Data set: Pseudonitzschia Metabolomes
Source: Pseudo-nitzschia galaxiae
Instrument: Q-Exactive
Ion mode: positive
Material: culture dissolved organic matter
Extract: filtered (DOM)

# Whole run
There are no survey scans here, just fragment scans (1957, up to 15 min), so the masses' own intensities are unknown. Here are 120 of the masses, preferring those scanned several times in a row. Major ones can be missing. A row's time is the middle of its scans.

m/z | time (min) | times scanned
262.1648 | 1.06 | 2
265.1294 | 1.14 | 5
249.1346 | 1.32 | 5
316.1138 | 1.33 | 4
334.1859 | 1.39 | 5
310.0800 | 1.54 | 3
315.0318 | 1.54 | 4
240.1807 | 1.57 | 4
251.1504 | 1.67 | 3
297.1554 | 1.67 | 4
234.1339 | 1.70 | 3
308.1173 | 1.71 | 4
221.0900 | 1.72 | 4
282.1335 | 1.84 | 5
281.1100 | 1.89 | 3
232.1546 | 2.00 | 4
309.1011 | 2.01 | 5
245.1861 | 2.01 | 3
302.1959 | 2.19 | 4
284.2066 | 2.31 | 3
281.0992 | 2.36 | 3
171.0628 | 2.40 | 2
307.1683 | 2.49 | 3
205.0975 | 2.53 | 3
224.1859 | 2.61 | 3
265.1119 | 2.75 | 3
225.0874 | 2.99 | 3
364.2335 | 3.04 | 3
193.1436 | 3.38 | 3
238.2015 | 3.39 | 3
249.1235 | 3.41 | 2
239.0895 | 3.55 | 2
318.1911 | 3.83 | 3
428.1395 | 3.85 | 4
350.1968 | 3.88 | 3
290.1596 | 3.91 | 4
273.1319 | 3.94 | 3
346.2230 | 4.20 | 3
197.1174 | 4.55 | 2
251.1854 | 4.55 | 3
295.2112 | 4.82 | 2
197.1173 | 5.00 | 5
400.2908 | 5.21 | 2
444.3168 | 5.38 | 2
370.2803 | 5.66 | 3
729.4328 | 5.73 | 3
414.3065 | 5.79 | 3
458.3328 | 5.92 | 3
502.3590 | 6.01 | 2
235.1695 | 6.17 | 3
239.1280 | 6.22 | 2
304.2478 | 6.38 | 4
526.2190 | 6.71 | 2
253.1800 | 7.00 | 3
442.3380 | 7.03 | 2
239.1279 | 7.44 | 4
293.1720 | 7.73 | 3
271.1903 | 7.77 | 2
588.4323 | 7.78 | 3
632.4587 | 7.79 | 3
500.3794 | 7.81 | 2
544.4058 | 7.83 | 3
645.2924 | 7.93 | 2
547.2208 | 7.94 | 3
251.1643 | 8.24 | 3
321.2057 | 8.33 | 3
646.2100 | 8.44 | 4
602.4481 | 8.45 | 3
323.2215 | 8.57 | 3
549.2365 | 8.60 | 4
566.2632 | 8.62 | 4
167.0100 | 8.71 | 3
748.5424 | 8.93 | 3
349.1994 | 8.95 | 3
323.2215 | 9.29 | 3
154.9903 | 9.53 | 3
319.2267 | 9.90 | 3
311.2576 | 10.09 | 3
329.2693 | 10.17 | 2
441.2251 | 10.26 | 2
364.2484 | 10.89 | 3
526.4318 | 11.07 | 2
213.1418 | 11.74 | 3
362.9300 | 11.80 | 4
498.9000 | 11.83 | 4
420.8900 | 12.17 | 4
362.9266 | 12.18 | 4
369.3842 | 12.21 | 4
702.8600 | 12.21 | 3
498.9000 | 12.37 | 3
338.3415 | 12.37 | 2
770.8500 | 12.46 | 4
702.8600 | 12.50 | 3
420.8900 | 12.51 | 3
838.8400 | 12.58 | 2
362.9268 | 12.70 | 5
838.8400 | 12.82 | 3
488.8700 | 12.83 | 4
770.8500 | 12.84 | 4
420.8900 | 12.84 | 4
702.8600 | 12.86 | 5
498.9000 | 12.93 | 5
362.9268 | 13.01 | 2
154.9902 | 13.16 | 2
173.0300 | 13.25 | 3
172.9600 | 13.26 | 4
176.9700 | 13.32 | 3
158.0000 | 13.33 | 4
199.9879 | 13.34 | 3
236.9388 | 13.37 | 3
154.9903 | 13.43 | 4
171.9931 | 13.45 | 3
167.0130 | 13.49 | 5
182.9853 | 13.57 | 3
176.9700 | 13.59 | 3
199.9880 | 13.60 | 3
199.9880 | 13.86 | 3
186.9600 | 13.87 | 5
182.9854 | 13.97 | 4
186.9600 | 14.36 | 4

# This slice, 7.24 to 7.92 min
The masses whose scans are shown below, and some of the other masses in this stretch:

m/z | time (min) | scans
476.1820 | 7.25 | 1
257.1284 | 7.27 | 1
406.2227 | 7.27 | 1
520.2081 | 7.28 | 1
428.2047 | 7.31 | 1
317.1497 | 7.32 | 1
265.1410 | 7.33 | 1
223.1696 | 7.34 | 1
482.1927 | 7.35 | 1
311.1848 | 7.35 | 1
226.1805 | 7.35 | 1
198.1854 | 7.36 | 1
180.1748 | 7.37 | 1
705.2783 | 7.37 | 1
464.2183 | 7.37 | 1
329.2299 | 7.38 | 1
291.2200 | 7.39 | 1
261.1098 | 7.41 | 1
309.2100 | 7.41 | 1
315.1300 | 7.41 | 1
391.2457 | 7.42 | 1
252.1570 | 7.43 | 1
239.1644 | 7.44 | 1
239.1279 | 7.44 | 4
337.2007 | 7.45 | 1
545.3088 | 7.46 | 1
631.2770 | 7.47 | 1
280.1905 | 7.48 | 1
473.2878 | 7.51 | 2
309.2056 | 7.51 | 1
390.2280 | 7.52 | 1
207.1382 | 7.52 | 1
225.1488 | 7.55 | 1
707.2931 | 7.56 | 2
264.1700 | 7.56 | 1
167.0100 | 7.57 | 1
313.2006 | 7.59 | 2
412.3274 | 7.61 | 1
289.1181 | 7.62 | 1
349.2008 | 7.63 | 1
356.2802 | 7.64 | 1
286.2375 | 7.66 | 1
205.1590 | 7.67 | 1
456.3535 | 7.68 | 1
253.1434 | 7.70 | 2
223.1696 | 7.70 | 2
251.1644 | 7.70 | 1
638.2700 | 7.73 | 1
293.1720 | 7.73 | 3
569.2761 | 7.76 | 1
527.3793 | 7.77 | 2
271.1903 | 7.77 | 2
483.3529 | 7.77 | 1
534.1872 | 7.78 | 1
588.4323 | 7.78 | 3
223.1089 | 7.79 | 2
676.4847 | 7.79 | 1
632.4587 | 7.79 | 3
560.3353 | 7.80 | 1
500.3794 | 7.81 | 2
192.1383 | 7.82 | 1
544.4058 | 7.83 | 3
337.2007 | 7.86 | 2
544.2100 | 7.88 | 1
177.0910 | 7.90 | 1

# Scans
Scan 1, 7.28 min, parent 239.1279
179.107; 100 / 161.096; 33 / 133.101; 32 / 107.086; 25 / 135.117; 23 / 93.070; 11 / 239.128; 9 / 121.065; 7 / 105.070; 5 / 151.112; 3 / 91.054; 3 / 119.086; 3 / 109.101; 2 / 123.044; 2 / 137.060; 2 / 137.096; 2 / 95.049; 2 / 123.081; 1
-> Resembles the [M+H]+ spectrum of Loliolide (CC1(C)CC(O)CC2(C)OC(=O)C=C12, m/z 197.1172); the precursor differs by +C2H2O. (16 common, 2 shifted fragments) Likely C13H18O4, observed as [M+H]+. Reads as an acetyl group added.

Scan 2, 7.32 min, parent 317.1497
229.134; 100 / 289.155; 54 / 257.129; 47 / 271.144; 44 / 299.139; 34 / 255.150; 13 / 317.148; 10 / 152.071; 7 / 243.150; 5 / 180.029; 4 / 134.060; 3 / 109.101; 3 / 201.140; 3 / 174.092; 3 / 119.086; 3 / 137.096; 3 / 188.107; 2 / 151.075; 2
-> Fragment formulas: 299.139 C17H19N2O3+, 289.155 C16H21N2O3+, 271.144 C16H19N2O2+, 257.129 C15H17N2O2+, 255.150 C16H19N2O+, 229.134 C14H17N2O+. Ion C17H21N2O4+, likely [M+H]+ of C17H20N2O4; structure open. (p = 0.86). Likely class: Tetrapyrroles and derivatives.
Candidates for C17H20N2O4 [M+H]+, with the chance of each: CCC1=C(C)C(=O)NC1=Cc1[nH]c(C=O)c(CCC(=O)O)c1C (in silico) (11%); CCC1=C(C)C(=Cc2[nH]c(C=O)c(CCC(=O)O)c2C)NC1=O (in silico) (5%); other (84%)

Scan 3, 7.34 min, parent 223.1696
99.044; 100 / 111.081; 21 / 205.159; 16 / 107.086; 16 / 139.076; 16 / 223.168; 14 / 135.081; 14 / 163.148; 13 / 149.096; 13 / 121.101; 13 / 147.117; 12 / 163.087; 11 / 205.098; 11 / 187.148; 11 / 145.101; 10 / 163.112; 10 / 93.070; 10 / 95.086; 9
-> Ion C14H23O2+, likely [M+H]+ of C14H22O2; structure open. (p = 0.79)

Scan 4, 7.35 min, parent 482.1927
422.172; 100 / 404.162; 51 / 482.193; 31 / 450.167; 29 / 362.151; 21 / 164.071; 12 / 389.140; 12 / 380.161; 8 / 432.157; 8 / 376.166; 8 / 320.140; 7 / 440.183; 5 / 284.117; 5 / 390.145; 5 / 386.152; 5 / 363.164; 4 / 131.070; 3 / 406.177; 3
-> Mass differences fit CH4O to 450.167, C2H4O2 to 422.172. Ion C25H28N3O7+, likely [M+H]+ of C25H27N3O7; structure open. (p = 0.87) Likely class: Tetrapyrroles and derivatives.

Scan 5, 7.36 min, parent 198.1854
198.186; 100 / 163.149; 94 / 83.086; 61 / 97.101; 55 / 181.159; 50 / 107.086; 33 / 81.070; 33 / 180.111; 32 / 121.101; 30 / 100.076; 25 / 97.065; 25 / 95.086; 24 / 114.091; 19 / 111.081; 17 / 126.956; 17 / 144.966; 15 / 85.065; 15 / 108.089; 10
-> Ion formula C12H24NO+; adduct and structure open. (p = 1.00)

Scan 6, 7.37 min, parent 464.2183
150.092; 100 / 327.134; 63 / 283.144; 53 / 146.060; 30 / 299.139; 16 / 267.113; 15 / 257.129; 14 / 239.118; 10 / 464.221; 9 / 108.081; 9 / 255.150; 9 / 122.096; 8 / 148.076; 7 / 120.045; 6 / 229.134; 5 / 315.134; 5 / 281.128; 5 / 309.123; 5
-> Ion formula C26H30N3O5+; adduct and structure open. (p = 0.98) Likely class: Tetrapyrroles and derivatives.

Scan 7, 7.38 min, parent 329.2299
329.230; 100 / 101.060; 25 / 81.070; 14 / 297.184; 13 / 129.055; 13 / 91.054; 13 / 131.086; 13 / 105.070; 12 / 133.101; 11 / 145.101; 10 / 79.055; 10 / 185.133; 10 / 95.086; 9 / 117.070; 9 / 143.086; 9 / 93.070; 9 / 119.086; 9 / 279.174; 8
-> By mass alone: 131.086 C10H11+, 129.055 C6H9O3+, 101.060 C5H9O2+, 91.054 C7H7+, 81.070 C6H9+. No confident formula. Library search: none.

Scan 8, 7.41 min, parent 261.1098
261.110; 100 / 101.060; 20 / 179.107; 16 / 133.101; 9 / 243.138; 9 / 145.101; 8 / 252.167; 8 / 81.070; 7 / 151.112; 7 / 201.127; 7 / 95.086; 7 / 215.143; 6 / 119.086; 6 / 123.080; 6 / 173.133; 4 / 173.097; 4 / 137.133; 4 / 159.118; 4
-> Elutes with scan 1, and together they fit one molecule, C13H18O4, as [M+H]+ there and [M+Na]+ here. The ion is then C13H18NaO4+.

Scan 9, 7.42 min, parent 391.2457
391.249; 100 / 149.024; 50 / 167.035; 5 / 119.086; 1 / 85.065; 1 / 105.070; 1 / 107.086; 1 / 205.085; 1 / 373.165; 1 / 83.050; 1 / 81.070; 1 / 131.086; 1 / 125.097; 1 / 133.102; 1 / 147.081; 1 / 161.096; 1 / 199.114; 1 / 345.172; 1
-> Formula candidates: C21H36NaO5+ 0.11. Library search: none.

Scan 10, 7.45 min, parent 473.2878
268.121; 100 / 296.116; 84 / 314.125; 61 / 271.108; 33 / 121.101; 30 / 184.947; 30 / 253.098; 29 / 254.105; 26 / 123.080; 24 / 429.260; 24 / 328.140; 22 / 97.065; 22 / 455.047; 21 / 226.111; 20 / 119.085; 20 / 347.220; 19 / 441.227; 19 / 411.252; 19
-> By mass alone: 121.101 C9H13+, 119.085 C9H11+, 97.065 C6H9O+. No confident formula. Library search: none.

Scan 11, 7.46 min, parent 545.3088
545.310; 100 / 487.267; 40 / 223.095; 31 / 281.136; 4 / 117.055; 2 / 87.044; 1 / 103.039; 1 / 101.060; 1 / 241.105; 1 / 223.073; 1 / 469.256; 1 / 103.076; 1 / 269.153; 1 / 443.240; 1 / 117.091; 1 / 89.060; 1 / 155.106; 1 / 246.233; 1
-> Ion formula probably C29H46NaO8+. (p = 0.89)

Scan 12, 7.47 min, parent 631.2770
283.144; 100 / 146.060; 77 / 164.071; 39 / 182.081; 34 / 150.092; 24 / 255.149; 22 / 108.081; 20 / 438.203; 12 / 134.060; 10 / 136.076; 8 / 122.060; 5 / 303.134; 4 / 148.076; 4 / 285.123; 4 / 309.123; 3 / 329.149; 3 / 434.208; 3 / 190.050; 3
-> Assigned product ions: 283.144 C17H19N2O2+, 164.071 C9H10NO2+, 146.060 C9H8NO+. Ion C34H39N4O8+, likely [M+H]+ of C34H38N4O8; structure open. (p = 0.99). Likely class: Tetrapyrroles and derivatives.
Candidates for C34H38N4O8 [M+H]+, with the chance of each: Brassica napus non-fluorescent chlorophyll catabolite 3, C=CC1=C(C)C(Cc2[nH]c(C3c4[nH]c(Cc5[nH]c(C=O)c(C)c5CCO)c(C)c4C(=O)C3C(=O)O)c(CCC(=O)O)c2C)NC1=O (13%); CCc1c(Cc2[nH]c3c(c2C)C(=O)C(C(=O)O)C3c2[nH]c(CC3NC(=O)C(C4CO4)=C3C)c(C)c2CCC(=O)O)[nH]c(C=O)c1C (in silico) (11%); other (76%)

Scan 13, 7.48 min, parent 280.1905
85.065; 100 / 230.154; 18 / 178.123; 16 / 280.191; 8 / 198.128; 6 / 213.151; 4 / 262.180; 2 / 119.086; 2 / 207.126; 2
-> Peaks explained: 230.154 C15H20NO+, 198.128 C14H16N+, 178.123 C11H16NO+, 85.065 C5H9O+. Ion formula C16H26NO3+; adduct and structure open. (p = 0.97)

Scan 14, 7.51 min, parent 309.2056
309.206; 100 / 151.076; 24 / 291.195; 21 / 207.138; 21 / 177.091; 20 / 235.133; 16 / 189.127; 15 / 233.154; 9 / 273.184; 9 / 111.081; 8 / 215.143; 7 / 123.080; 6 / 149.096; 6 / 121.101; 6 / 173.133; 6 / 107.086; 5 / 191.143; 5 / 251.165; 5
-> Mass differences fit H2O to 291.195, 2 H2O to 273.184. Ion formula probably C18H29O4+. A better scan would help confirm this. (p = 0.84)

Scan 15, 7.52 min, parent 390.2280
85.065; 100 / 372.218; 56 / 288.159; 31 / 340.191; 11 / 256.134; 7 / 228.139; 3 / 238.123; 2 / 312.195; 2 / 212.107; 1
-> Ion formula C22H32NO5+; adduct and structure open. (p = 1.00)

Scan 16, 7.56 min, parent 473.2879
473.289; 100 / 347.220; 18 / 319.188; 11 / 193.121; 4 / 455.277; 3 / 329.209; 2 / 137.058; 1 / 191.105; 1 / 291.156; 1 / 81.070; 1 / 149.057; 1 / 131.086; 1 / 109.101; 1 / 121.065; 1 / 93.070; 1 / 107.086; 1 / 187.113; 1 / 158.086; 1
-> Mass differences fit H2O to 455.277. Assigned product ions: 455.277 C26H40NaO5+, 347.220 C19H32NaO4+, 319.188 C17H28NaO4+, 193.121 C10H18NaO2+. Ion formula probably C26H42NaO6+. (p = 0.71)

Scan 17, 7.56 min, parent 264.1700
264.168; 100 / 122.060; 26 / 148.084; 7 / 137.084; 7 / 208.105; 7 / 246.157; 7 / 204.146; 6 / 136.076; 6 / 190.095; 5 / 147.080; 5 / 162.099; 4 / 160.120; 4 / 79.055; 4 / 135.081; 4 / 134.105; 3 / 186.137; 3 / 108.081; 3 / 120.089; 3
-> By mass alone: 136.076 C8H10NO+, 135.081 C9H11O+, 122.060 C7H8NO+, 108.081 C7H10N+, 79.055 C6H7+. Formula candidates: C14H22N3O2+ 0.58. Top candidate: [M+H]+ of C14H21N3O2. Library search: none.

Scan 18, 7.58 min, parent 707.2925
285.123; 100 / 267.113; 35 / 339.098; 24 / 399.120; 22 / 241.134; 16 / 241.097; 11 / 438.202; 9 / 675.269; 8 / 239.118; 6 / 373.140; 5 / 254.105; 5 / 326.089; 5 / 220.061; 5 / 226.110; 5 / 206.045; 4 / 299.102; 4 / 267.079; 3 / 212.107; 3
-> Fragment formulas: 399.120 C20H19N2O7+, 339.098 C18H15N2O5+, 285.123 C16H17N2O3+, 267.113 C16H15N2O2+, 241.134 C15H17N2O+, 241.097 C14H13N2O2+. Ion formula probably C36H43N4O11+. (p = 0.61)

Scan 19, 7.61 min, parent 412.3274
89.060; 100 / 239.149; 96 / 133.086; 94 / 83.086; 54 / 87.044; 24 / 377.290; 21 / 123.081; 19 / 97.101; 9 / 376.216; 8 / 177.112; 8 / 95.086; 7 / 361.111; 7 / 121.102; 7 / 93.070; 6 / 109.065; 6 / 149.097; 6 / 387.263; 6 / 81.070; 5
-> Fragment formulas: 239.149 C10H23O6+, 133.086 C6H13O3+, 89.060 C4H9O2+, 83.086 C6H11+. Ion C20H46NO7+, likely [M+NH4]+ of C20H42O7; structure open. (p = 0.97). Likely class: Organooxygen compounds.
Candidates for C20H42O7 [M+NH4]+, with the chance of each: OCCCCCCCCCCOCCOCCOCCOCCOCCO (in silico) (9%); CCCCCCCCC(O)COCCOCCOCCOCCOCCO (7%); other (84%)

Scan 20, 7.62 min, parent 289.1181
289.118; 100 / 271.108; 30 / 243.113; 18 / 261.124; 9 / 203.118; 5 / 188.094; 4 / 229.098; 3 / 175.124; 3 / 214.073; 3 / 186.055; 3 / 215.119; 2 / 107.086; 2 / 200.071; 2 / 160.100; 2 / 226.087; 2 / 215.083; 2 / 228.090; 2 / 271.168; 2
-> Fragments: 271.108 C15H15N2O3+, 261.124 C14H17N2O3+, 243.113 C14H15N2O2+. Ion C15H17N2O4+, likely [M+H]+ of C15H16N2O4; structure open. (p = 0.96)

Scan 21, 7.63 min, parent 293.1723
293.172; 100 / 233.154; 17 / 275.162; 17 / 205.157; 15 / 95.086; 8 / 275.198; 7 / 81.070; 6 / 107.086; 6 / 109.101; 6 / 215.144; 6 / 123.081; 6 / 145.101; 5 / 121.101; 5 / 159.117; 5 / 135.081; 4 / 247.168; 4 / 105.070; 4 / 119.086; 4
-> Mass differences fit H2O to 275.162, CH2O2 to 247.168. Ion C15H26NaO4+, likely [M+Na]+ of C15H26O4; structure open. A better scan would help confirm this. (p = 0.72)

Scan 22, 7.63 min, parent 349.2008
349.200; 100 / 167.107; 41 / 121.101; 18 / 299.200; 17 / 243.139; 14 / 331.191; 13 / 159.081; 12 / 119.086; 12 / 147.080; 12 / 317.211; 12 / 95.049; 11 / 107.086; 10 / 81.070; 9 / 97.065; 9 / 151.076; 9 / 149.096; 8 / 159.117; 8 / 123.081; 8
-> Assigned product ions: 331.191 C20H27O4+, 243.139 C16H19O2+, 167.107 C10H15O2+, 159.081 C11H11O+, 121.101 C9H13+, 119.086 C9H11+. Ion formula C20H29O5+; adduct and structure open. (p = 1.00)

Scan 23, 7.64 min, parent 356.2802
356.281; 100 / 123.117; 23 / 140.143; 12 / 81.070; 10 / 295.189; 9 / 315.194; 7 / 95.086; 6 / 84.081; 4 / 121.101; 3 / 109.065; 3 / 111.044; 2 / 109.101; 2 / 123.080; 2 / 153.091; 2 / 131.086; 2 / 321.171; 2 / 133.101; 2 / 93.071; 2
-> Ion C20H38NO4+, likely [M+H]+ of C20H37NO4; structure open. (p = 0.93).
Candidates for C20H37NO4 [M+H]+, with the chance of each: CC1(C)CC(OC(=O)CCCCCCCCCC(=O)O)CC(C)(C)N1 (in silico) (7%); CN1CCC(OC(=O)CCCCCCCCC(=O)O)C(C)(C)C1(C)C (6%); CC1CCN(OC(=O)CCCCCCCCC(=O)O)C(C)(C)C1(C)C (5%); CON1C(C)(C)CC(OC(=O)CCCCCCCCC=O)CC1(C)C (4%); other (78%)

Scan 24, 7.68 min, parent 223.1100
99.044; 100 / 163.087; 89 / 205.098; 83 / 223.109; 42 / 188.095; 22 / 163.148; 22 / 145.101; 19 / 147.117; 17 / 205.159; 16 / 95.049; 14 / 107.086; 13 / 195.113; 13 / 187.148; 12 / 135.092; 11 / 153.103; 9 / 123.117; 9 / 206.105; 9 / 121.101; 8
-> Ion C11H15N2O3+, likely [M+H]+ of C11H14N2O3; structure open. (p = 0.72)

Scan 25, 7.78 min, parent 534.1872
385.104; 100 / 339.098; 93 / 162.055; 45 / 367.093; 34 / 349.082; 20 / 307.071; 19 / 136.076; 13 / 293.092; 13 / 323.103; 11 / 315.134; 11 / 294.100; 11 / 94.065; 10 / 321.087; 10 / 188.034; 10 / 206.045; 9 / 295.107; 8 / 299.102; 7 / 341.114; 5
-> Ion C28H28N3O8+, likely [M+H]+ of C28H27N3O8; structure open. (p = 0.91)

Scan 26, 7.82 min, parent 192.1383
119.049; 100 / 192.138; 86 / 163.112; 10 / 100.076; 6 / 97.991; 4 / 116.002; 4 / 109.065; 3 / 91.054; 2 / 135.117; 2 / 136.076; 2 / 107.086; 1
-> Fragments: 163.112 C11H15O+, 119.049 C8H7O+, 100.076 C5H10NO+. Ion formula C12H18NO+; adduct and structure open. (p = 1.00) Likely class: Benzene and substituted derivatives.

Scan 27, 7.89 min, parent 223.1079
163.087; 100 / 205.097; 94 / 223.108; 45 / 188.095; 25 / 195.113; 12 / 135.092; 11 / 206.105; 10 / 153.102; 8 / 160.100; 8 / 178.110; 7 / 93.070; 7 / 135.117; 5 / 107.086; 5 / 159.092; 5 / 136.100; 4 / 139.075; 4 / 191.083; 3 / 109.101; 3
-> Ion C11H15N2O3+, likely [M+H]+ of C11H14N2O3; structure open. (p = 0.92)

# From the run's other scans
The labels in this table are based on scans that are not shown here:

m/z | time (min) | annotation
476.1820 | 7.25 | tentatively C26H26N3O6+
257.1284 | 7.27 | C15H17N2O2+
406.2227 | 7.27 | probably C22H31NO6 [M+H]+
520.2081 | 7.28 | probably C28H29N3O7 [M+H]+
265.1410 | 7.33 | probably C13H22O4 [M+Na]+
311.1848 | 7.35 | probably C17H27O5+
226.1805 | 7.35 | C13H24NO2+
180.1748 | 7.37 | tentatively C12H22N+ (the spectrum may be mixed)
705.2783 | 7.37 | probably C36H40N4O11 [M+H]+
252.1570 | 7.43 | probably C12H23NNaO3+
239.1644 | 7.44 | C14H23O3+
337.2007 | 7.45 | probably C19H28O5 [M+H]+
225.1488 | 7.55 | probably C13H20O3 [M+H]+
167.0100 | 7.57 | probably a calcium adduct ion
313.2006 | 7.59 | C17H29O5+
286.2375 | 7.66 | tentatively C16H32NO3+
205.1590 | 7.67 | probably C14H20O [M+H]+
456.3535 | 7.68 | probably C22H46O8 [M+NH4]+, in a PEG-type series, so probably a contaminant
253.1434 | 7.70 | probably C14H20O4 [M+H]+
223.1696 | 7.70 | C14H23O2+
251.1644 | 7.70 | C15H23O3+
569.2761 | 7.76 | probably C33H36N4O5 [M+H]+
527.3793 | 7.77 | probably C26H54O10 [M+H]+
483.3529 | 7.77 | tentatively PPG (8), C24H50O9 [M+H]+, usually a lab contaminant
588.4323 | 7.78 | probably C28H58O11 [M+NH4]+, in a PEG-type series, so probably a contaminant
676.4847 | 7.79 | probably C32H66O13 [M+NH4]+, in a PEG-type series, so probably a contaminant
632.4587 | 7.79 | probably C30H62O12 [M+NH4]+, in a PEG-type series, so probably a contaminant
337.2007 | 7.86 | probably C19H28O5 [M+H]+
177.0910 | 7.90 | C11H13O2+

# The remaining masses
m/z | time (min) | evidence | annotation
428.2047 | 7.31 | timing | probably [M+Na]+ of the molecule that gives 406.2227 (C22H31NO6)
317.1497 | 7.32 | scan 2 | probably C17H20N2O4 [M+H]+
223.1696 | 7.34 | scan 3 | probably C14H22O2 [M+H]+
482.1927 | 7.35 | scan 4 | probably C25H27N3O7 [M+H]+
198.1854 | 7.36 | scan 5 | C12H24NO+
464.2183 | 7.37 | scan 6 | C26H30N3O5+
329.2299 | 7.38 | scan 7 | not assigned
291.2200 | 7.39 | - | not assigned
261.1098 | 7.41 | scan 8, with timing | probably [M+Na]+ of the molecule that gives 239.1279 (C13H18O4)
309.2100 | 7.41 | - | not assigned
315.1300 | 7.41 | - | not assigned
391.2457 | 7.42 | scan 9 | not assigned
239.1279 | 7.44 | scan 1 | probably C13H18O4 [M+H]+
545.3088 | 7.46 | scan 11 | tentatively C29H46NaO8+
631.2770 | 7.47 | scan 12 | probably C34H38N4O8 [M+H]+
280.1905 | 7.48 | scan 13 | C16H26NO3+
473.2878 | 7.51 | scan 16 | tentatively C26H42NaO6+
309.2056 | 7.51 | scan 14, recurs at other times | tentatively C18H29O4+ (perhaps background, or a peak's tail)
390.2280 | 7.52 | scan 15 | C22H32NO5+
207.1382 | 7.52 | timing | probably [M+H-H2O]+ of the molecule that gives 225.1488 (C13H20O3)
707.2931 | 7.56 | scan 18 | tentatively C36H43N4O11+
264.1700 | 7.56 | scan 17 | not assigned
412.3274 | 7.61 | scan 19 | probably C20H42O7 [M+NH4]+, in a PEG-type series, so probably a contaminant
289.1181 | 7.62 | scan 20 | probably C15H16N2O4 [M+H]+
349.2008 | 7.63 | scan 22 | C20H29O5+
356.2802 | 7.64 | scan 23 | probably C20H37NO4 [M+H]+
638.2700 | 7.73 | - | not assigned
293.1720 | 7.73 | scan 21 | probably C15H26O4 [M+Na]+
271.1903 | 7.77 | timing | probably [M+H]+ of the molecule that gives 293.1720 (C15H26O4)
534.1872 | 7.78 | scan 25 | probably C28H27N3O8 [M+H]+
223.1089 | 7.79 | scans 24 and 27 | probably C11H14N2O3 [M+H]+
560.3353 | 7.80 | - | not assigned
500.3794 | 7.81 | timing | probably [M+NH4]+ of the molecule that gives 483.3529 (tentatively PPG (8)), usually a lab contaminant
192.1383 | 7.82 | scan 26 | C12H18NO+
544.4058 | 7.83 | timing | probably [M+NH4]+ of the molecule that gives 527.3793 (C26H54O10)
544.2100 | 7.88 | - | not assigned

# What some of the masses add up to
- At 7.27 min, 2 masses probably come from one molecule, C22H31NO6: 406.2227 [M+H]+ and 428.2047 [M+Na]+.
- At 7.44 min, 2 masses probably come from one molecule, C13H18O4: 239.1279 [M+H]+ and 261.1098 [M+Na]+.
- At 7.55 min, 2 masses probably come from one molecule, C13H20O3: 225.1488 [M+H]+ and 207.1382 [M+H-H2O]+.
- At 7.73 min, 2 masses probably come from one molecule, C15H26O4: 293.1720 [M+Na]+ and 271.1903 [M+H]+.
- At 7.77 min, 2 masses probably come from one molecule, C26H54O10: 527.3793 [M+H]+ and 544.4058 [M+NH4]+.
- At 7.77 min, 2 masses probably come from one molecule, tentatively PPG (8) (C24H50O9), usually a lab contaminant: 483.3529 [M+H]+ and 500.3794 [M+NH4]+.